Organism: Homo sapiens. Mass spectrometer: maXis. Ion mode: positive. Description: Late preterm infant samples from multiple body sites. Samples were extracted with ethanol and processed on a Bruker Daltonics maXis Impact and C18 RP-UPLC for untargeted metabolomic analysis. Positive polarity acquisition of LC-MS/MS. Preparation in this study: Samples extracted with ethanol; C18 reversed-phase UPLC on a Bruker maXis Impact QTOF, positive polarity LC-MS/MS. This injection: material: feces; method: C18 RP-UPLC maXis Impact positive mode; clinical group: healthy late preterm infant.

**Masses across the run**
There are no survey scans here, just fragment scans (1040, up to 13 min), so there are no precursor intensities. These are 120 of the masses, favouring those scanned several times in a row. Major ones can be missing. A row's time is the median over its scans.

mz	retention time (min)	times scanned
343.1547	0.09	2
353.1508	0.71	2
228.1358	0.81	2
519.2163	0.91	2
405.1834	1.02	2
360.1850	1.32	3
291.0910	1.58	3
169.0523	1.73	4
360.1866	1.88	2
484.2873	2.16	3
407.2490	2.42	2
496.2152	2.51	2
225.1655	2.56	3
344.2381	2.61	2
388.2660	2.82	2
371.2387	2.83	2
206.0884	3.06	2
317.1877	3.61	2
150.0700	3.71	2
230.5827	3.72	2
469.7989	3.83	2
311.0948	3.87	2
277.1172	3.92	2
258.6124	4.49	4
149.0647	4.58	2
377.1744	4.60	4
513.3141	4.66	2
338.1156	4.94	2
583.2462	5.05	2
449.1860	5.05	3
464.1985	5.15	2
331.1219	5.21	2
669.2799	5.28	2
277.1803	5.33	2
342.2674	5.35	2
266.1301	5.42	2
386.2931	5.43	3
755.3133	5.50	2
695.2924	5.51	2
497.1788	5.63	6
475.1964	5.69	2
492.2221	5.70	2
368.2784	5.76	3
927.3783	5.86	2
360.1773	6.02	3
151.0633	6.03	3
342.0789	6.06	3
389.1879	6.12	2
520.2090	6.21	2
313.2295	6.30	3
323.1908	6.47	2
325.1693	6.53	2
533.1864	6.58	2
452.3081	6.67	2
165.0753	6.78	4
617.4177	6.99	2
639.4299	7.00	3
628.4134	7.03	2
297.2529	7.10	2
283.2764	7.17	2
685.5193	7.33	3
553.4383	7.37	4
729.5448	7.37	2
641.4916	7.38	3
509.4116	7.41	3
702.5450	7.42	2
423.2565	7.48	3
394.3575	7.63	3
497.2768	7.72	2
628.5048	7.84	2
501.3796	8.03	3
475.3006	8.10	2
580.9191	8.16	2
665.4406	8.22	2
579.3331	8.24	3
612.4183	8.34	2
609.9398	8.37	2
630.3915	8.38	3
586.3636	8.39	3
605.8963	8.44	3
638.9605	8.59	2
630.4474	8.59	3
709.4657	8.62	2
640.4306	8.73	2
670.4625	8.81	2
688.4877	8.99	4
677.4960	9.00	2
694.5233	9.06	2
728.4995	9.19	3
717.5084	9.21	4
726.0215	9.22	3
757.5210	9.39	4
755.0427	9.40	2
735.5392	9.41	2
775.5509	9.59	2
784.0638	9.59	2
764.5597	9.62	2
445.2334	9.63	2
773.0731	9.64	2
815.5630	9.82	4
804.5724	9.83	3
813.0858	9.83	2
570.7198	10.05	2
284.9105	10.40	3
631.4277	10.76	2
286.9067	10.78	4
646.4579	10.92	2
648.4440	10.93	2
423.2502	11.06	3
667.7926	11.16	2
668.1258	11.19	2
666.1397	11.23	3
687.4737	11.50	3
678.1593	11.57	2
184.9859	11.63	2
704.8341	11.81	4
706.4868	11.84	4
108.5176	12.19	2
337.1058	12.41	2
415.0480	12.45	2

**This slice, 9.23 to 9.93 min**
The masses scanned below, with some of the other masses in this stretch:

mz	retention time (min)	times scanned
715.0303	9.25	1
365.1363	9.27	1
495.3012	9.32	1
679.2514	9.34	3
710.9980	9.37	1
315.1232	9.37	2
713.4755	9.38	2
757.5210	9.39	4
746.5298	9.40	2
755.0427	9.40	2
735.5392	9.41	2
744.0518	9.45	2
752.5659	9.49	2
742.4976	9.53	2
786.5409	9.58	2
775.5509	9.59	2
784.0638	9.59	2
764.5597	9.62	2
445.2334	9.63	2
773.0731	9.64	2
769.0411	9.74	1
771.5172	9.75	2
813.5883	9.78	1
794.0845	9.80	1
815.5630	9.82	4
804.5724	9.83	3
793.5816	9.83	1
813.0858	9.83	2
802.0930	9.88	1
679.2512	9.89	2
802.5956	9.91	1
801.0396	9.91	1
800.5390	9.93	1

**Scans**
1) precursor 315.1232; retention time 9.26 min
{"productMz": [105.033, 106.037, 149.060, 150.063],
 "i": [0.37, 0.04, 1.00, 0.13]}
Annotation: Likely Diethylene glycol dibenzoate, O=C(OCCOCCOC(=O)c1ccccc1)c1ccccc1 or a close isomer (C18H18O5, [M+H]+). (p = 0.89).
Ranked candidates for C18H18O5 [M+H]+: 0.42 Diethylene glycol dibenzoate, O=C(OCCOCCOC(=O)c1ccccc1)c1ccccc1; 0.58 none of these
Peak formulas, by exact mass: 105.033 = C7H5O+; 149.060 = C9H9O2+

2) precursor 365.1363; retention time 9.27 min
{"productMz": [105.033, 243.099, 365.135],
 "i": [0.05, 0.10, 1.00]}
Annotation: Best ion formula, uncertain: C20H22NaO5+. (p = 0.63).
Ranked candidates for C20H22O5 [M+Na]+: 0.29 Di(propylene glycol) dibenzoate, CC(COCC(C)OC(=O)c1ccccc1)OC(=O)c1ccccc1; 0.09 2-(2-benzoyloxypropoxy)propyl benzoate, CC(COC(=O)c1ccccc1)OCC(C)OC(=O)c1ccccc1; 0.06 3-(3-benzoyloxypropoxy)propyl benzoate, O=C(OCCCOCCCOC(=O)c1ccccc1)c1ccccc1; 0.05 [2-(benzoyloxymethyl)-2-(hydroxymethyl)butyl] benzoate, CCC(CO)(COC(=O)c1ccccc1)COC(=O)c1ccccc1; 0.51 none of these

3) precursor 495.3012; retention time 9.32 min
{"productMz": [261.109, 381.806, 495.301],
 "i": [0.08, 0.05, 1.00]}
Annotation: The ion is C29H45NaO3P+. Another ion of the same compound would help confirm this.

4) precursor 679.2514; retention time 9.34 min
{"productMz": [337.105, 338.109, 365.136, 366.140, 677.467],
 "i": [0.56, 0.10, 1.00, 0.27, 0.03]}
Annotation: Tentative formulas, best first: C40H39O10+, score 0.11.

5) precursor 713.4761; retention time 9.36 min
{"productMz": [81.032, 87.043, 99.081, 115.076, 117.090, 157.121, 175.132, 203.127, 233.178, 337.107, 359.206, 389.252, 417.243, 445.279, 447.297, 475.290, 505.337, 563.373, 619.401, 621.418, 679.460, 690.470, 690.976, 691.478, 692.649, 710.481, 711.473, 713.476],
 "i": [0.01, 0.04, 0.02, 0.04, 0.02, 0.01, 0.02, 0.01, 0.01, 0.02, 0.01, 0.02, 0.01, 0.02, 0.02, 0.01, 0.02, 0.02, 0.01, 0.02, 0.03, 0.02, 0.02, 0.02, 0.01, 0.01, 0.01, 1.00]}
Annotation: Small ions: 87.043 C4H7O2+.

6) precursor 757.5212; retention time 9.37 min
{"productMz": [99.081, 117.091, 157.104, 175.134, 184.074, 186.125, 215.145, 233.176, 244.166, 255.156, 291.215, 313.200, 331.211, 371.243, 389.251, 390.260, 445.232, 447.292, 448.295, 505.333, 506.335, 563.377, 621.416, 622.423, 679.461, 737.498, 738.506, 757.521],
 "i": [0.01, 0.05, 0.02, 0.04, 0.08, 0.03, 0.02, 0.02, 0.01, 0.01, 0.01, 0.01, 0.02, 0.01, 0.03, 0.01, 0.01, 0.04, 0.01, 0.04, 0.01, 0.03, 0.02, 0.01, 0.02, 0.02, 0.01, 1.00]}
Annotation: Best ion formula, uncertain: C42H75N2NaO6P+. Another ion of the same compound would help confirm this. (p = 0.73).
Peak formulas, by exact mass: 99.081 = C6H11O+; 117.091 = C6H13O2+; 186.125 = C11H17NNa+; 215.145 = C15H19O+; 244.166 = C14H23NNaO+; 757.521 = precursor

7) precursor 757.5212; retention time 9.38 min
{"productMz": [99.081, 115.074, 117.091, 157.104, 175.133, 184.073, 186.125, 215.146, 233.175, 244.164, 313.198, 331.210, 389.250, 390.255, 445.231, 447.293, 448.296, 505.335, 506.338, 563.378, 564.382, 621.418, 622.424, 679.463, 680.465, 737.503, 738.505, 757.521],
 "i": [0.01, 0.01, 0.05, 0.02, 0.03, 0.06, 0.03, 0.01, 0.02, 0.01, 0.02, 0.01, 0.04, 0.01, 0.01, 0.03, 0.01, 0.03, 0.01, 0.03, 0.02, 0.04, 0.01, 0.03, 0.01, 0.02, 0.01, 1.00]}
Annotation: Best ion formula, uncertain: C42H75N2NaO6P+. Another ion of the same compound would help confirm this. (p = 0.81).
Peak formulas, by exact mass: 99.081 = C6H11O+; 115.074 = C6H11O2+; 117.091 = C6H13O2+; 175.133 = C9H19O3+; 186.125 = C11H17NNa+; 757.521 = precursor

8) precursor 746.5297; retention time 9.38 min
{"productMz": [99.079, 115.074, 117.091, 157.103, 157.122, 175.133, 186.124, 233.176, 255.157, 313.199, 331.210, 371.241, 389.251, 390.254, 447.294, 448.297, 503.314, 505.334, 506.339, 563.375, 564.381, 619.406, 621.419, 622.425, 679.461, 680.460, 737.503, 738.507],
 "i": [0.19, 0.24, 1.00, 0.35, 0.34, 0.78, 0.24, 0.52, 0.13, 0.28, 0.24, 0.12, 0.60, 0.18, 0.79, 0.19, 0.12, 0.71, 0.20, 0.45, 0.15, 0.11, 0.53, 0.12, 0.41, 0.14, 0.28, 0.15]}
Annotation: Tentative formulas, best first: C40H77NO9P+, score 0.11.

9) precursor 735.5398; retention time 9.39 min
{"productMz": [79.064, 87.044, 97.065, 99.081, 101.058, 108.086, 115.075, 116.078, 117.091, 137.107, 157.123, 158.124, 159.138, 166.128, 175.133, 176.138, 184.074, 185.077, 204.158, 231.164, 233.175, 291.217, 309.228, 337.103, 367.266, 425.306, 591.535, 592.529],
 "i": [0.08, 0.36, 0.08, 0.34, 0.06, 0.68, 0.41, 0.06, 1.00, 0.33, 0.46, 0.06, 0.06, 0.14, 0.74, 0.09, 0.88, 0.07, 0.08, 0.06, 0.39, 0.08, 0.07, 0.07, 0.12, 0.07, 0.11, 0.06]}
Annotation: Best ion formula, uncertain: C42H76N2O6P+. A better scan would help confirm this. (p = 0.80).
Peak formulas, by exact mass: 87.044 = C4H7O2+; 97.065 = C6H9O+; 99.081 = C6H11O+; 101.058 = C5H9O2+; 115.075 = C6H11O2+; 117.091 = C6H13O2+; 137.107 = C8H13N2+; 157.123 = C9H17O2+; 159.138 = C9H19O2+; 175.133 = C9H19O3+; 184.074 = C5H15NO4P+; 204.158 = C10H22NO3+

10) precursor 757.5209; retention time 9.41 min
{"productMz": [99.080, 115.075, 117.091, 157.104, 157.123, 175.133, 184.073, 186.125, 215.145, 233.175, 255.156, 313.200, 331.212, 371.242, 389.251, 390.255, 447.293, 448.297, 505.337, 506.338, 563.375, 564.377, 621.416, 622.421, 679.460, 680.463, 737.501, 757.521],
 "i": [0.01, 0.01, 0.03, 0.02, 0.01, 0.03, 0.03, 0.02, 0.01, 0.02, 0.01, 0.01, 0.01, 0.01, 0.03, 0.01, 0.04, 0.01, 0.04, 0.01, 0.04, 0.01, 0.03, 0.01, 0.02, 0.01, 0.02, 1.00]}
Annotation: Best ion formula, uncertain: C42H75N2NaO6P+. Another ion of the same compound would help confirm this. (p = 0.81).
Peak formulas, by exact mass: 99.080 = C6H11O+; 115.075 = C6H11O2+; 117.091 = C6H13O2+; 157.123 = C9H17O2+; 175.133 = C9H19O3+; 186.125 = C11H17NNa+; 215.145 = C15H19O+; 757.521 = precursor

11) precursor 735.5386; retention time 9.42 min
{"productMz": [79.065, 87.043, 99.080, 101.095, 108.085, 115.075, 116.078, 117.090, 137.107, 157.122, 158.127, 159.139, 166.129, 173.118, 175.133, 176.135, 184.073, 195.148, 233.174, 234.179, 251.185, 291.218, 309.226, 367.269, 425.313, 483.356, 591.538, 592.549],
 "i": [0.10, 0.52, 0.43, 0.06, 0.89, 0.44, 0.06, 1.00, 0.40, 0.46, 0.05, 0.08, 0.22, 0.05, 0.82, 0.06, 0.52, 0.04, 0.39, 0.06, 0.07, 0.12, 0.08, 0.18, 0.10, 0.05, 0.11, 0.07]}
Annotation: Best ion formula, uncertain: C42H76N2O6P+. A better scan would help confirm this. (p = 0.75).
Peak formulas, by exact mass: 87.043 = C4H7O2+; 99.080 = C6H11O+; 101.095 = C6H13O+; 115.075 = C6H11O2+; 117.090 = C6H13O2+; 137.107 = C8H13N2+; 157.122 = C9H17O2+; 159.139 = C9H19O2+; 173.118 = C9H17O3+; 175.133 = C9H19O3+; 184.073 = C5H15NO4P+; 195.148 = C11H19N2O+; 367.269 = C17H40N2O4P+; 592.549 = C41H70NO+

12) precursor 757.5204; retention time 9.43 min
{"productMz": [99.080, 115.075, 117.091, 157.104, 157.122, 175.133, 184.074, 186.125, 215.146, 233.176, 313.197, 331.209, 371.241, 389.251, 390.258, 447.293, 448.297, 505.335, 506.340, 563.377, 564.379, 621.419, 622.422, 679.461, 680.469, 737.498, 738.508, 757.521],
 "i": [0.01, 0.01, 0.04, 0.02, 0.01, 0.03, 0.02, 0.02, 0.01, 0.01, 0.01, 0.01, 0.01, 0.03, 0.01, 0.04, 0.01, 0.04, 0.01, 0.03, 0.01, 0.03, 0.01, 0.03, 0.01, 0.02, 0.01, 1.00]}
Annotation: Best ion formula, uncertain: C42H75N2NaO6P+. Another ion of the same compound would help confirm this. (p = 0.82).
Peak formulas, by exact mass: 99.080 = C6H11O+; 115.075 = C6H11O2+; 117.091 = C6H13O2+; 157.122 = C9H17O2+; 175.133 = C9H19O3+; 186.125 = C11H17NNa+; 215.146 = C15H19O+; 447.293 = C20H45N2NaO5P+; 757.521 = precursor

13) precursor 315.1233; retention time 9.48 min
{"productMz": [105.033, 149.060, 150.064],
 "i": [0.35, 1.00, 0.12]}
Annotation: Likely Diethylene glycol dibenzoate, O=C(OCCOCCOC(=O)c1ccccc1)c1ccccc1 or a close isomer (C18H18O5, [M+H]+). (p = 0.89).
Ranked candidates for C18H18O5 [M+H]+: 0.42 Diethylene glycol dibenzoate, O=C(OCCOCCOC(=O)c1ccccc1)c1ccccc1; 0.58 none of these
Peak formulas, by exact mass: 105.033 = C7H5O+; 149.060 = C9H9O2+

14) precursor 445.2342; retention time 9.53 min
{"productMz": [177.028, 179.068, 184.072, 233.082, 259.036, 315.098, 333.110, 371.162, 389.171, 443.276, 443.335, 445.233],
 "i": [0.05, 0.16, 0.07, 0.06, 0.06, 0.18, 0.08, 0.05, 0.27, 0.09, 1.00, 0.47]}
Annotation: Best ion formula, uncertain: C20H39NaO7P+.

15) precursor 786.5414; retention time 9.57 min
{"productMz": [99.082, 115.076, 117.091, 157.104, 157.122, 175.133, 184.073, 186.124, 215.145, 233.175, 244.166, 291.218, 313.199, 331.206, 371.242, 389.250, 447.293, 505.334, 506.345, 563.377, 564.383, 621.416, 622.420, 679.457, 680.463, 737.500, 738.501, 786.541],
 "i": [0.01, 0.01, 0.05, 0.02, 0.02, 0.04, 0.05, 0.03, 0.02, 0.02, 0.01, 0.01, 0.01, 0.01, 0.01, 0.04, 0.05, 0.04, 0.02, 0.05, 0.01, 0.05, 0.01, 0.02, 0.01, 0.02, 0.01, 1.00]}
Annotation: Best ion formula, uncertain: C44H78NNaO7P+. Another ion of the same compound would help confirm this. (p = 0.77).
Peak formulas, by exact mass: 99.082 = C6H11O+; 115.076 = C6H11O2+; 117.091 = C6H13O2+; 157.122 = C9H17O2+; 175.133 = C9H19O3+; 186.124 = C11H17NNa+; 215.145 = C15H19O+; 233.175 = C12H25O4+; 244.166 = C14H23NNaO+; 786.541 = precursor

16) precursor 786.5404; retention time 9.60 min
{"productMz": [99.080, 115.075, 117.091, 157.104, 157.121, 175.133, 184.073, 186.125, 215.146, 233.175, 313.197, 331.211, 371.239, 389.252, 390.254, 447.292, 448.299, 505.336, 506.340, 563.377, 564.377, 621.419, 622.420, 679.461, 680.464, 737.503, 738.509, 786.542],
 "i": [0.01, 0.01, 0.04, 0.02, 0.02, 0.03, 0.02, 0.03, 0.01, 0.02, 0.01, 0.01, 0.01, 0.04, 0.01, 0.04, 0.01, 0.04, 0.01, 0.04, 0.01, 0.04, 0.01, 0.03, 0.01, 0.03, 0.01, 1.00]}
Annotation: Likely the lipid PC O-36:6 (C44H78NO7P, [M+Na]+). Another ion of the same compound would help confirm this. (p = 0.74).
Peak formulas, by exact mass: 99.080 = C6H11O+; 115.075 = C6H11O2+; 117.091 = C6H13O2+; 157.121 = C9H17O2+; 175.133 = C9H19O3+; 186.125 = C11H17NNa+; 233.175 = C12H25O4+; 786.542 = precursor

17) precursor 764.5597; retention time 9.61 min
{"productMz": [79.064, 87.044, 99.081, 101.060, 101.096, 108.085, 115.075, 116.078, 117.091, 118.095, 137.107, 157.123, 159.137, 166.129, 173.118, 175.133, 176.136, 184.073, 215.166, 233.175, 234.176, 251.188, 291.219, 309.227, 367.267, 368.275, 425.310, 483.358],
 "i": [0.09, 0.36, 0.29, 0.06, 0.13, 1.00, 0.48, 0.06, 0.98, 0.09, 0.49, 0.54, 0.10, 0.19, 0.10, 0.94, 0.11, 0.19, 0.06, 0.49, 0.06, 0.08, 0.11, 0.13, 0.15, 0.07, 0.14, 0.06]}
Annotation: Elutes with scan 16, and the two masses fit one molecule, C44H78NO7P, as [M+Na]+ there and [M+H]+ here. That would make the ion C44H79NO7P+.
Peak formulas, by exact mass: 87.044 = C4H7O2+; 99.081 = C6H11O+; 101.060 = C5H9O2+; 101.096 = C6H13O+; 115.075 = C6H11O2+; 117.091 = C6H13O2+; 157.123 = C9H17O2+; 159.137 = C9H19O2+; 173.118 = C9H17O3+; 175.133 = C9H19O3+; 184.073 = C5H15NO4P+; 215.166 = C12H23O3+; 233.175 = C12H25O4+; 425.310 = C28H41O3+; 483.358 = C28H52O4P+

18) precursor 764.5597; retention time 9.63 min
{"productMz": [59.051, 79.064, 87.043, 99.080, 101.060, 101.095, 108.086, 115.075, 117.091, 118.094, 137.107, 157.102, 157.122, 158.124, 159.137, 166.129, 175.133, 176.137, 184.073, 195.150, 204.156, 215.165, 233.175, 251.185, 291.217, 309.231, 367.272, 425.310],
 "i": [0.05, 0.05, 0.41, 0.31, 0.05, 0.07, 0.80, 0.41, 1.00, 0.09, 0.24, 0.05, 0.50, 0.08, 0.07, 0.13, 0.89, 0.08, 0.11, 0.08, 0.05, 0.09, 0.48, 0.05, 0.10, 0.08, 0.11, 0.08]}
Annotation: Appears at about the same time as scan 16, and the two masses fit one molecule, C44H78NO7P, as [M+Na]+ there and [M+H]+ here. Likely the lipid PC O-36:6 (C44H78NO7P, [M+H]+). A better scan would help confirm this. (p = 0.74).
Peak formulas, by exact mass: 87.043 = C4H7O2+; 99.080 = C6H11O+; 101.060 = C5H9O2+; 101.095 = C6H13O+; 115.075 = C6H11O2+; 117.091 = C6H13O2+; 157.102 = C12H13+; 157.122 = C9H17O2+; 159.137 = C9H19O2+; 175.133 = C9H19O3+; 184.073 = C5H15NO4P+; 215.165 = C12H23O3+; 233.175 = C12H25O4+; 425.310 = C28H41O3+

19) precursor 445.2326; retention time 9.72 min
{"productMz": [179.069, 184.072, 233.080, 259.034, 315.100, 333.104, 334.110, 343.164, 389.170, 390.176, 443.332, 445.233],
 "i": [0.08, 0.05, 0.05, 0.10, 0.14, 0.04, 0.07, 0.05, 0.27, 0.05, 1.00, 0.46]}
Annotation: Best ion formula, uncertain: C20H39NaO7P+.

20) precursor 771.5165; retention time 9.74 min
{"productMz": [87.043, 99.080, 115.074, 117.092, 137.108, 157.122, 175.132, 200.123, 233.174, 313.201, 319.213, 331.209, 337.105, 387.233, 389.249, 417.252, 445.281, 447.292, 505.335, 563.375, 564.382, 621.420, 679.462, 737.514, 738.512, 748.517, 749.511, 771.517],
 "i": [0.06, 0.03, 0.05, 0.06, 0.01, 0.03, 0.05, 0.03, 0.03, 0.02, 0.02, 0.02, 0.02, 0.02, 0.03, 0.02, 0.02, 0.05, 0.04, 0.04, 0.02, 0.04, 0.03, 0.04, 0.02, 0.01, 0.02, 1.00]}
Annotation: Best ion formula, uncertain: C42H76O10P+.
Peak formulas, by exact mass: 87.043 = C4H7O2+; 99.080 = C6H11O+; 115.074 = C6H11O2+; 117.092 = C6H13O2+; 157.122 = C9H17O2+; 175.132 = C9H19O3+; 233.174 = C12H25O4+; 313.201 = C17H29O5+; 319.213 = C16H31O6+; 679.462 = C35H68O10P+; 771.517 = precursor

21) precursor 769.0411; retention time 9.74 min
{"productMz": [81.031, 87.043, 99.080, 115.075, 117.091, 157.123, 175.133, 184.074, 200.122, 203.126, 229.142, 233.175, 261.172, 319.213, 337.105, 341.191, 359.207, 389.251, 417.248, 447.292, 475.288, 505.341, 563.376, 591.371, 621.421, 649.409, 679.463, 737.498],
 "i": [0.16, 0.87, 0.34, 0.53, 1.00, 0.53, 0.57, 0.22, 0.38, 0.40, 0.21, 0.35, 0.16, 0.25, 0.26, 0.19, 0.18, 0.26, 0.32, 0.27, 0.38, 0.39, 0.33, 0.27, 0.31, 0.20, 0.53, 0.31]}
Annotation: Small ions: 87.043 C4H7O2+.

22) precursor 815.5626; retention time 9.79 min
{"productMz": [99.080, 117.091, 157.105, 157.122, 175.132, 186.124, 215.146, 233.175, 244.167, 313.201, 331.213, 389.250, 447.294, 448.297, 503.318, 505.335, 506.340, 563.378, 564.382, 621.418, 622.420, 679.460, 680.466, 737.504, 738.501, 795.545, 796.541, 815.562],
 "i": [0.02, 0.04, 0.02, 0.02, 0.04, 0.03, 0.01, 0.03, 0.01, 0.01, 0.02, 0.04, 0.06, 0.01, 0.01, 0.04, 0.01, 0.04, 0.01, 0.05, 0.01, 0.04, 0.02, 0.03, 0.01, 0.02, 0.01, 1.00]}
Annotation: Best ion formula, uncertain: C46H81NaO8P+. Another ion of the same compound would help confirm this. (p = 0.54).
Peak formulas, by exact mass: 99.080 = C6H11O+; 117.091 = C6H13O2+; 157.122 = C9H17O2+; 175.132 = C9H19O3+; 215.146 = C15H19O+; 233.175 = C12H25O4+; 503.318 = C26H48O7P+; 815.562 = precursor

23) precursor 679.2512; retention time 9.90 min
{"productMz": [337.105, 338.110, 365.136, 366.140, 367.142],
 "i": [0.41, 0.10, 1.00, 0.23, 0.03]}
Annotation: Tentative formulas, best first: C40H39O10+, score 0.14.

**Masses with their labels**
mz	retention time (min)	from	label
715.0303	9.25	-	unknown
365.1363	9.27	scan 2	tentatively C20H22NaO5+
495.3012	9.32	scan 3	probably C29H45NaO3P+
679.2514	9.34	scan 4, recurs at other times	unknown (perhaps background, or a peak's tail)
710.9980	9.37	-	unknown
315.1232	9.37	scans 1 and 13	likely Diethylene glycol dibenzoate or an isomer, C18H18O5 [M+H]+, usually a lab contaminant
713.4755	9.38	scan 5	unknown
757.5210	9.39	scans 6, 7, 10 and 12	tentatively C42H75N2NaO6P+
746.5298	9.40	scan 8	unknown
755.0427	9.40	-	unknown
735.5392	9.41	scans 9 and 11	tentatively C42H76N2O6P+
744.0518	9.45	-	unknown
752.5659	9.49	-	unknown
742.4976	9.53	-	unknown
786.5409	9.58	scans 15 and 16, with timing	probably [M+Na]+ of the molecule that gives 764.5597 (likely PC O-36:6)
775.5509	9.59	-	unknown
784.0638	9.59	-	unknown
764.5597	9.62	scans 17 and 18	likely PC O-36:6, C44H78NO7P [M+H]+
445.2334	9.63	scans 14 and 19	tentatively C20H39NaO7P+
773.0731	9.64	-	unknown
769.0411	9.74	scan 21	unknown
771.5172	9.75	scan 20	tentatively C42H76O10P+
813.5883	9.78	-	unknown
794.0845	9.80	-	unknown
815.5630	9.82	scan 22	tentatively C46H81NaO8P+
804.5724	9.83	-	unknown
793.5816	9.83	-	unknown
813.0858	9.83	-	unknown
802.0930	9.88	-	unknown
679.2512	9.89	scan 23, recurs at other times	unknown (perhaps background, or a peak's tail)
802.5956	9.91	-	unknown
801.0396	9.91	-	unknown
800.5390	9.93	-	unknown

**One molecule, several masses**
- At 9.62 min, 2 masses probably come from one molecule, likely PC O-36:6 (C44H78NO7P): 764.5597 [M+H]+ and 786.5409 [M+Na]+.